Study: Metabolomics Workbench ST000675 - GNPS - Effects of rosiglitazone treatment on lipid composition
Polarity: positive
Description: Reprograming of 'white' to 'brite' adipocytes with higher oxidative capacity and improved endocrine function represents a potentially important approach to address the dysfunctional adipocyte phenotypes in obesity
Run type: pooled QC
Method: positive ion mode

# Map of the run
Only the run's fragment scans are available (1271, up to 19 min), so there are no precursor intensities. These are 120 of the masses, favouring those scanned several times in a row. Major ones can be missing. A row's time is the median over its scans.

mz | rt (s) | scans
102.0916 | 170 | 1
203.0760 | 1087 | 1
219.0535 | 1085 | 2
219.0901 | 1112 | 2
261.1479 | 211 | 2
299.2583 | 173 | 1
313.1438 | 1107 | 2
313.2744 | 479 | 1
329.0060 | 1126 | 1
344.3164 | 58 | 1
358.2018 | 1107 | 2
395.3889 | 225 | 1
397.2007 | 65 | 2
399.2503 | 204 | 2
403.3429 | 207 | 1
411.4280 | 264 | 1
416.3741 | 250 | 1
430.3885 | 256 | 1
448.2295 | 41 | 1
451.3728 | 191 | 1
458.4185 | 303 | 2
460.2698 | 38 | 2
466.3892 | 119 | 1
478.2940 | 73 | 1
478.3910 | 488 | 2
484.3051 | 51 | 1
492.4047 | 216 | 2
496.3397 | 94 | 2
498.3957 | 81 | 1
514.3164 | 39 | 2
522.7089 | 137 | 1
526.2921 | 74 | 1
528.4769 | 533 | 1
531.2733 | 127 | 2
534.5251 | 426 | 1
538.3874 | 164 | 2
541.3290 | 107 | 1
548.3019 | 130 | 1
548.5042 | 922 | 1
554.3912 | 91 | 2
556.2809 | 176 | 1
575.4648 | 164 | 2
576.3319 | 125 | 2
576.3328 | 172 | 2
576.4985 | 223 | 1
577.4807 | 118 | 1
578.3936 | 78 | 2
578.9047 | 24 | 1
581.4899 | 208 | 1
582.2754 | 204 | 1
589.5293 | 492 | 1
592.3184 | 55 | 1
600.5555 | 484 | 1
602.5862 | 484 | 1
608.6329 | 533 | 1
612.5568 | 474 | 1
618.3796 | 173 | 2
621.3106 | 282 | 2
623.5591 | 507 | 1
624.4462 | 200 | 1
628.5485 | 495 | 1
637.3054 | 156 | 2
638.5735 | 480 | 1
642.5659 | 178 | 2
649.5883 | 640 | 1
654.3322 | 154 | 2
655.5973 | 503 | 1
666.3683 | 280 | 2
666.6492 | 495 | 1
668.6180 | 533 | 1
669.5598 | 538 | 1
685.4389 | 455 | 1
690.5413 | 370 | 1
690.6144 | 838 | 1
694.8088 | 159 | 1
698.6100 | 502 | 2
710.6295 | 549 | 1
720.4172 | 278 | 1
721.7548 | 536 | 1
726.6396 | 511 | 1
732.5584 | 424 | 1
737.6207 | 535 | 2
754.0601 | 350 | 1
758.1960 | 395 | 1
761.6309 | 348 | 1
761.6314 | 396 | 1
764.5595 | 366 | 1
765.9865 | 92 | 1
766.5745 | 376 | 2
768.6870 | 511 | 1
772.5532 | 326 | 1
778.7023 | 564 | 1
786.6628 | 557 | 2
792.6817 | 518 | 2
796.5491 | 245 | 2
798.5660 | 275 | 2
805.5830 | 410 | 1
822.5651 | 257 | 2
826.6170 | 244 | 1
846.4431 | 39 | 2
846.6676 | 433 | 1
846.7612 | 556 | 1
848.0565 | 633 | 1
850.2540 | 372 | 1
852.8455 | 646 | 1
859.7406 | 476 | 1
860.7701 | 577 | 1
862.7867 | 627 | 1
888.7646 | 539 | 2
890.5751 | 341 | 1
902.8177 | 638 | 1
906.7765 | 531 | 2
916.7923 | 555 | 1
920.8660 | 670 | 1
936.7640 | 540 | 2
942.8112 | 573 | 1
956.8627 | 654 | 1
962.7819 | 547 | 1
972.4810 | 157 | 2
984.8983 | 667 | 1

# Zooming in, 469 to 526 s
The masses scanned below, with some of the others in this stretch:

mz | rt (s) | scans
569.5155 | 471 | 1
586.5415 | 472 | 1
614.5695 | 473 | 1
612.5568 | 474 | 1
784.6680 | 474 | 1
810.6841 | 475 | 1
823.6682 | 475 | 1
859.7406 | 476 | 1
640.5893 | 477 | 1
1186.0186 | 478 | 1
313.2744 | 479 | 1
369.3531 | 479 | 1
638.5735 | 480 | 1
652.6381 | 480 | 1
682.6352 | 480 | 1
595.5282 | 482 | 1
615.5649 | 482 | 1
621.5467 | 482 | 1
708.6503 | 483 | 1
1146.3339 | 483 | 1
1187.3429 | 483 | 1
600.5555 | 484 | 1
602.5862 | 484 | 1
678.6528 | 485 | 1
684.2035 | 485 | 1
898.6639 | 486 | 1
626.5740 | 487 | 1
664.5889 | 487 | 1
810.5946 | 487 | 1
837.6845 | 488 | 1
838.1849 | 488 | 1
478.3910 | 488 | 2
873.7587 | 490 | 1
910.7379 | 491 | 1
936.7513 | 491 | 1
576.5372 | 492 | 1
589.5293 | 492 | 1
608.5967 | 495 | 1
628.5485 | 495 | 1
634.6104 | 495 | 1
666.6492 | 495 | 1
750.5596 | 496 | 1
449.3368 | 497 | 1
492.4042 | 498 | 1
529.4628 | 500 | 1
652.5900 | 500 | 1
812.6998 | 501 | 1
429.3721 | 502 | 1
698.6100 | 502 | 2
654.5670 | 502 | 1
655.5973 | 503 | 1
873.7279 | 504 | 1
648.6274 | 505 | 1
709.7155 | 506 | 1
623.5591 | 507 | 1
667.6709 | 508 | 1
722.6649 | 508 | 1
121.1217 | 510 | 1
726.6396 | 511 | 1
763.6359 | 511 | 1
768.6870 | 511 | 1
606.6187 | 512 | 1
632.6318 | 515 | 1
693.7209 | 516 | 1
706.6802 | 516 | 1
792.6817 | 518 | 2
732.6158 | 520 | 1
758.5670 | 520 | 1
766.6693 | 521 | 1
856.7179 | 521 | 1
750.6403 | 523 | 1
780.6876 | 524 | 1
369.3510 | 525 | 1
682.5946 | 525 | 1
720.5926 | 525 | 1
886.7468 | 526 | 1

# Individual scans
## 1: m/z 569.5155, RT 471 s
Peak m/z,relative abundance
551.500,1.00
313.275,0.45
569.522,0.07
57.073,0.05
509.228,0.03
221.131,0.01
The ion is C35H69O5+.

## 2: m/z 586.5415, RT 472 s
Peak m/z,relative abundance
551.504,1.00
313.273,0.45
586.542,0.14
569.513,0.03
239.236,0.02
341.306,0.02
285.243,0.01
Fragment formulas: 551.504 C35H67O4+, 313.273 C19H37O3+. [M+NH4]+ of DG 16:0_16:0, C35H68O5 (rule-based lipid annotation).

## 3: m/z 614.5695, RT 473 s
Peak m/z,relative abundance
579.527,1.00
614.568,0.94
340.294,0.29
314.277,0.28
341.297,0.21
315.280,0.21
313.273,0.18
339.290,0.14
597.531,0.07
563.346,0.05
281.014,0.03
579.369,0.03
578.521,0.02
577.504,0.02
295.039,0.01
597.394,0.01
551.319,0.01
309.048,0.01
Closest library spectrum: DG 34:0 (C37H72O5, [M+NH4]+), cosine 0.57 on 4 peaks; too weak to name it. Formula candidates: C37H76NO5+, score 0.20.

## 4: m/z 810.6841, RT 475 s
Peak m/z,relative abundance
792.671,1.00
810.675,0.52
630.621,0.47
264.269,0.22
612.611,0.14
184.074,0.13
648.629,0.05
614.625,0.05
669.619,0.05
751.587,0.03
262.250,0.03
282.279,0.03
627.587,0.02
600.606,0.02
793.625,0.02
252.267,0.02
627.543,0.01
Assigned product ions: 792.671 C48H90NO7+, 630.621 C42H80NO2+, 612.611 C42H78NO+, 600.606 C41H78NO+, 282.279 C18H36NO+, 264.269 C18H34N+. C48H91NO8, [M+H]+: HexCer 18:1;O2/24:1 or an isomer (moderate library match). Double-bond positions are not determined.

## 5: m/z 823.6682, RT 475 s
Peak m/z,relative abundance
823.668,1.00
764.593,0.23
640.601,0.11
[M+Na]+ of SM 41:1;O2, C46H93N2O6P.

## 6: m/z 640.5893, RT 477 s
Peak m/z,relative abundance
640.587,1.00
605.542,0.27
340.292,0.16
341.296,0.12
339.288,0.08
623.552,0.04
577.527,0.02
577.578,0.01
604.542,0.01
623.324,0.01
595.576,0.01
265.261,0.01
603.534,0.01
The ion is C39H78NO5+.

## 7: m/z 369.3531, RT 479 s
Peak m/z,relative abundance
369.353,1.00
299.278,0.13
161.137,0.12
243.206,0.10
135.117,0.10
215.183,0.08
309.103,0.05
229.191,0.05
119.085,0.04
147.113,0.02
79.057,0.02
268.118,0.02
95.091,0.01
The ion is C27H45+. A better scan would help confirm this.

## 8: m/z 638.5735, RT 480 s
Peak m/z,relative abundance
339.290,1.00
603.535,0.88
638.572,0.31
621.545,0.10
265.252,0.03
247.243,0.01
diacylglycerol; DG 18:1_18:1; C39H72O5; [M+NH4]+.

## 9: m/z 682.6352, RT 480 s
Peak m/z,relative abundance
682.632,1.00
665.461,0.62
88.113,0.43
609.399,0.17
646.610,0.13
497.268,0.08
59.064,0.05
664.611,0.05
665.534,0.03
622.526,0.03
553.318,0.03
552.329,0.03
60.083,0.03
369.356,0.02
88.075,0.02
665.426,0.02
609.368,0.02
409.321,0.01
Peaks explained: 646.610 C42H80NO3+, 88.113 C5H14N+. The ion is C42H84NO5+.

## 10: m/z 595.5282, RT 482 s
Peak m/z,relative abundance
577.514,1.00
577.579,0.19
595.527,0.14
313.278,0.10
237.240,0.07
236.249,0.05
Ion formula probably C37H71O5+. A better scan would help confirm this.

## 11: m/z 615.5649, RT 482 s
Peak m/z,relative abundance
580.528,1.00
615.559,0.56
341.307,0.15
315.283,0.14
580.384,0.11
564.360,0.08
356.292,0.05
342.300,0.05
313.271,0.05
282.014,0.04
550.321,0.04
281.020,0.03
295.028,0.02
Formula candidates: C36H75N2O5+, score 0.09. Neutral losses: H2O + NH3 to 580.528.

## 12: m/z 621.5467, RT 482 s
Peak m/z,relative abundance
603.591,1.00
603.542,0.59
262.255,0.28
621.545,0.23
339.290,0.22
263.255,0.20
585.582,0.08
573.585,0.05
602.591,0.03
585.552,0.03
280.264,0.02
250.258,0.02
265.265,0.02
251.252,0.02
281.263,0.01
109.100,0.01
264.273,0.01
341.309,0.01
Appears at about the same time as scan 8, and the two masses fit one molecule, C39H72O5, as [M+NH4]+ there and [M+H]+ here. So this ion is probably C39H73O5+.

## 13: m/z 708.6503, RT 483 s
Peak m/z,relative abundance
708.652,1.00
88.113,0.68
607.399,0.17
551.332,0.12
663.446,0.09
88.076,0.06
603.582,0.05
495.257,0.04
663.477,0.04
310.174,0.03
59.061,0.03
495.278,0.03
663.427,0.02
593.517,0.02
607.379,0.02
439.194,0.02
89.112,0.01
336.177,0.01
Small ions: 88.113 C5H14N+, 88.076 C4H10NO+.

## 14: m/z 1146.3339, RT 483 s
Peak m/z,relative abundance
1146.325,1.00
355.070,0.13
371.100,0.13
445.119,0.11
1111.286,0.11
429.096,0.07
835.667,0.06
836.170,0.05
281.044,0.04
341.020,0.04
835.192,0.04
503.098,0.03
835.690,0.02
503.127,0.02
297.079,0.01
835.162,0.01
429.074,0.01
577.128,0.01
Likely siloxane background ion.

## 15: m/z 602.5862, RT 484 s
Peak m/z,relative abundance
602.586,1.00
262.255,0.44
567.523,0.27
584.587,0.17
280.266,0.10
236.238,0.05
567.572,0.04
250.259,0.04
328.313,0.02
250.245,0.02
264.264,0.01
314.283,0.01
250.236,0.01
Assigned ions: 280.266 C18H34NO+, 262.255 C18H32N+, 236.238 C16H30N+. A weak lead: Cer 40:2;O2, C40H77NO3, [M+H-H2O]+.

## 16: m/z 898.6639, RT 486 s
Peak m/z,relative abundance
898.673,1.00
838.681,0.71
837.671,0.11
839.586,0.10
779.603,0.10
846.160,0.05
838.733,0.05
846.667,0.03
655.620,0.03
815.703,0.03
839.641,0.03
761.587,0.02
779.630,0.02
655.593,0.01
Likely formula C52H94NO7P ([M+Na]+, ion C52H94NNaO7P+). Likely class: Glycerophospholipids.

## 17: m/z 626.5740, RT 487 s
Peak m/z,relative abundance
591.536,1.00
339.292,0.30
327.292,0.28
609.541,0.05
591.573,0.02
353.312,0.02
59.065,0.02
Peaks explained: 591.536 C38H71O4+, 339.292 C21H39O3+. The ion is C38H76NO5+.

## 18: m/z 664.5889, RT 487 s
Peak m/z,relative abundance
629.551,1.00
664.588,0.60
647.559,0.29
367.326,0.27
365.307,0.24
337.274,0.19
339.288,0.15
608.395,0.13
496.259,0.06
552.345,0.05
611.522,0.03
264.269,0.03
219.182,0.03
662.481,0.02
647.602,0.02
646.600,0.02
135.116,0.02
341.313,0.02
Fragment formulas: 647.559 C41H75O5+, 629.551 C41H73O4+, 365.307 C23H41O3+, 337.274 C21H37O3+. DG 38:3, C41H74O5, [M+NH4]+; diacylglycerol by its class-specific fragments.

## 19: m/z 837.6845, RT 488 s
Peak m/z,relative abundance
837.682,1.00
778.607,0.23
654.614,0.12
[M+Na]+ of SM 42:1;O2, C47H95N2O6P.

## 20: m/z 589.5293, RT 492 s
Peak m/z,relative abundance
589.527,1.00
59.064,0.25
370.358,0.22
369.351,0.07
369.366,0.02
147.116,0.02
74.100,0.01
Ion formula probably C37H69N2O3+. This ion alone may not settle the call.

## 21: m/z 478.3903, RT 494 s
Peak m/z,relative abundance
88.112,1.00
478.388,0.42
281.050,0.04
Ion formula probably C29H52NO4+. Likely class: Steroids and steroid derivatives.

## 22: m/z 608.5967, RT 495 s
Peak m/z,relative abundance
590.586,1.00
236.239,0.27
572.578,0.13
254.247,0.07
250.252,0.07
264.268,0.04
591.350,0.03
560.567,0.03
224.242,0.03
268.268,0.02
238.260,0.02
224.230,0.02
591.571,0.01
Fragment formulas: 590.586 C39H76NO2+, 572.578 C39H74NO+, 254.247 C16H32NO+, 250.252 C17H32N+, 236.239 C16H30N+. A weak lead: Cer 39:1;O2, C39H77NO3, [M+H]+.

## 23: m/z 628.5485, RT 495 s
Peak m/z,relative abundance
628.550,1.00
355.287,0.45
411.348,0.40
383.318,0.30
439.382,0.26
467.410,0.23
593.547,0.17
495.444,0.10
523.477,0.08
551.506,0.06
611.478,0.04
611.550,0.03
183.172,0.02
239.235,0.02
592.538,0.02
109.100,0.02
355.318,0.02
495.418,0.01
Assigned ions: 411.348 C25H47O4+, 383.318 C23H43O4+, 355.287 C21H39O4+. The ion is C37H74NO6+.

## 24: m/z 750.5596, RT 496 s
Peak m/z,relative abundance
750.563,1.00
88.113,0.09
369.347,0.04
Ion formula probably C45H77NNaO6+. This ion alone may not settle the call.

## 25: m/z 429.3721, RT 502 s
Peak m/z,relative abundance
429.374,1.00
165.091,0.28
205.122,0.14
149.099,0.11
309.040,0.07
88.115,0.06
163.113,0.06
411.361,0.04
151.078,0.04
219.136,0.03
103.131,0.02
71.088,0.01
Fragments: 411.361 C29H47O+, 205.122 C13H17O2+, 165.091 C10H13O2+, 163.113 C11H15O+. The ion is C29H49O2+.

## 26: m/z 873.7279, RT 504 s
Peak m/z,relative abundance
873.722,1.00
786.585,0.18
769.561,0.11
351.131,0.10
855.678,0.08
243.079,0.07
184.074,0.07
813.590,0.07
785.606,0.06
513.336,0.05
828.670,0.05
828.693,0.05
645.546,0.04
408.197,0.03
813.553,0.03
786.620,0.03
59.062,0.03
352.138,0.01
Neutral losses: C2H7N to 828.670. Small ions: 59.062 C2H7N2+.

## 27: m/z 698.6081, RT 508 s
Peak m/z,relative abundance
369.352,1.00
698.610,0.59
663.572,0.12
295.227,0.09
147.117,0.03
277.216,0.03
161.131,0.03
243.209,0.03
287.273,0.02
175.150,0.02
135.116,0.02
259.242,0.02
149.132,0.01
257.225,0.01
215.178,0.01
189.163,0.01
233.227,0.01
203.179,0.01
Fragments: 663.572 C45H75O3+, 369.352 C27H45+, 295.227 C18H31O3+. Likely formula C45H76O4 ([M+NH4]+, ion C45H80NO4+).

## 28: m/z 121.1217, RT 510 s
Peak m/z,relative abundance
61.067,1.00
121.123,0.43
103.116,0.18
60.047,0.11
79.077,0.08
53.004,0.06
Ion formula probably C6H17O2+. Some main peaks are unassigned, so the spectrum may be mixed.

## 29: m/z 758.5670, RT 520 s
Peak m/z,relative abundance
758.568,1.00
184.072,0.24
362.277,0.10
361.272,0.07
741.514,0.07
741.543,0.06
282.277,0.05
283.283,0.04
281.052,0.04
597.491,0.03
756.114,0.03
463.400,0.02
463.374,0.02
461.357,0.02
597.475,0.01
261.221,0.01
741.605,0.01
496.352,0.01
Peaks explained: 741.543 C42H78O8P+, 361.272 C23H37O3+. Ion formula probably C42H81NO8P+.

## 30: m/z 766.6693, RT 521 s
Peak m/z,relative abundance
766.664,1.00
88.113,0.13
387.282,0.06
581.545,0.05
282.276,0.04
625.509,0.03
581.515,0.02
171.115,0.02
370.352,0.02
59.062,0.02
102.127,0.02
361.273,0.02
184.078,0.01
Small ions: 102.127 C6H16N+, 88.113 C5H14N+.

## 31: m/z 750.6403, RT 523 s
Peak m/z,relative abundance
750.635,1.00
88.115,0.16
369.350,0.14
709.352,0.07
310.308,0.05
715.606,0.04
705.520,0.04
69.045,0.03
Neutral losses: H2O + NH3 to 715.606. Small ions: 69.045 C3H5N2+.

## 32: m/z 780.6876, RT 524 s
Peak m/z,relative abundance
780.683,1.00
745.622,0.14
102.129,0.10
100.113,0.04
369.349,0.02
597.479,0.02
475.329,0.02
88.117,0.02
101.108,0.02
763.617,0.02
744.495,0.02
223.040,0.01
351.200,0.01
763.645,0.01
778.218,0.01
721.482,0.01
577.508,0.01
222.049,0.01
Small ions: 102.129 C6H16N+, 101.108 C5H13N2+, 100.113 C6H14N+.

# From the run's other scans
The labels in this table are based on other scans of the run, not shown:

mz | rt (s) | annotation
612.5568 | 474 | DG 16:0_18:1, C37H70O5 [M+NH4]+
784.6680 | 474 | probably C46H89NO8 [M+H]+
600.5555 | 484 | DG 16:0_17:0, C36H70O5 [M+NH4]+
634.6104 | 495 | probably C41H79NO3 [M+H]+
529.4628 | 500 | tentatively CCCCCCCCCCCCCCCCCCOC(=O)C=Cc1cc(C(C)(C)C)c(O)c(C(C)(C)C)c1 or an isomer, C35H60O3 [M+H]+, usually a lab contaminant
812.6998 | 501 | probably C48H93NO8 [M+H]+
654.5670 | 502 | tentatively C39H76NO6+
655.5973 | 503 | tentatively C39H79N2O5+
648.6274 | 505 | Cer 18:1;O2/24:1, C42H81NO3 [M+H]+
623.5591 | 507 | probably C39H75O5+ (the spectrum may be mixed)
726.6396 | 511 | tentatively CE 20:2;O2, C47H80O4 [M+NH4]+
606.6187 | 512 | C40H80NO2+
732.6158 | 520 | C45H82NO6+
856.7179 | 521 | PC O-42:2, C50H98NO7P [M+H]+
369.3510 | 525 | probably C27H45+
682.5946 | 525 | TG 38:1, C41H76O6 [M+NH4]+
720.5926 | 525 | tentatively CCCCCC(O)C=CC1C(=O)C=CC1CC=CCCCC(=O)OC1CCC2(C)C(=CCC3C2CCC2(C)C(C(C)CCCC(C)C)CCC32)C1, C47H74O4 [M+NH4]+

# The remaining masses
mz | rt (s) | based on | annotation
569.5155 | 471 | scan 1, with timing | probably [M+H]+ of the molecule that gives 586.5415 (DG 16:0_16:0)
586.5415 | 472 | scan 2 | DG 16:0_16:0, C35H68O5 [M+NH4]+
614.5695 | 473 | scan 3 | no label
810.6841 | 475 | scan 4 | tentatively HexCer 18:1;O2/24:1 or an isomer, C48H91NO8 [M+H]+
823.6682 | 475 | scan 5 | SM 41:1;O2, C46H93N2O6P [M+Na]+
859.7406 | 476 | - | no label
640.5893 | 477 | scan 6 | probably C39H78NO5+
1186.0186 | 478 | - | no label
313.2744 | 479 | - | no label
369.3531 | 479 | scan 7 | probably C27H45+
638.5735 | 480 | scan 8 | DG 18:1_18:1, C39H72O5 [M+NH4]+
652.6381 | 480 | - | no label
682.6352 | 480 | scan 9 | probably C42H84NO5+
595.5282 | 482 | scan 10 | tentatively C37H71O5+
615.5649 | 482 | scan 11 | no label
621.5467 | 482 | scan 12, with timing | probably [M+H]+ of the molecule that gives 638.5735 (DG 18:1_18:1)
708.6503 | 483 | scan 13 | no label
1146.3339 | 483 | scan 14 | probably a siloxane background ion
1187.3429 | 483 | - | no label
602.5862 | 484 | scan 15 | tentatively Cer 40:2;O2, C40H77NO3 [M+H-H2O]+
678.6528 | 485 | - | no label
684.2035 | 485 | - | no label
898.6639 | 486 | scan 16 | probably C52H94NO7P [M+Na]+
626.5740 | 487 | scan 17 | C38H76NO5+
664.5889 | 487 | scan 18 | DG 38:3, C41H74O5 [M+NH4]+
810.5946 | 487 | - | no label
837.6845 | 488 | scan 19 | SM 42:1;O2, C47H95N2O6P [M+Na]+
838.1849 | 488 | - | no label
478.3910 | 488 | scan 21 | tentatively C29H52NO4+
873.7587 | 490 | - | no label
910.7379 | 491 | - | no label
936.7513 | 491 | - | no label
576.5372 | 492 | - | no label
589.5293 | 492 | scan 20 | tentatively C37H69N2O3+
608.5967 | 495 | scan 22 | tentatively Cer 39:1;O2, C39H77NO3 [M+H]+
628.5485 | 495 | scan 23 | C37H74NO6+
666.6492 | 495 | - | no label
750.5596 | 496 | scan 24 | tentatively C45H77NNaO6+
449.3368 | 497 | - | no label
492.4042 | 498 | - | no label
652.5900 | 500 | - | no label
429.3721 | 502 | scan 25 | C29H49O2+
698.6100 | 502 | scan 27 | probably C45H76O4 [M+NH4]+
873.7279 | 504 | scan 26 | no label
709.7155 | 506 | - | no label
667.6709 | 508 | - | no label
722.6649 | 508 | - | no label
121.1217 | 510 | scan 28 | tentatively C6H17O2+ (the spectrum may be mixed)
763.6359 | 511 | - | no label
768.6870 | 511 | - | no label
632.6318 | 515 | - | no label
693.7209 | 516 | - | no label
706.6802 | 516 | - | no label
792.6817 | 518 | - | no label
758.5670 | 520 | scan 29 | tentatively C42H81NO8P+
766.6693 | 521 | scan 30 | no label
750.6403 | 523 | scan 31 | no label
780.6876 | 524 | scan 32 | no label
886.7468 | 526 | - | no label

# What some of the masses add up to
- At 472 s, 2 masses probably come from one molecule, DG 16:0_16:0 (C35H68O5): 586.5415 [M+NH4]+ and 569.5155 [M+H]+.
- At 480 s, 2 masses probably come from one molecule, DG 18:1_18:1 (C39H72O5): 638.5735 [M+NH4]+ and 621.5467 [M+H]+.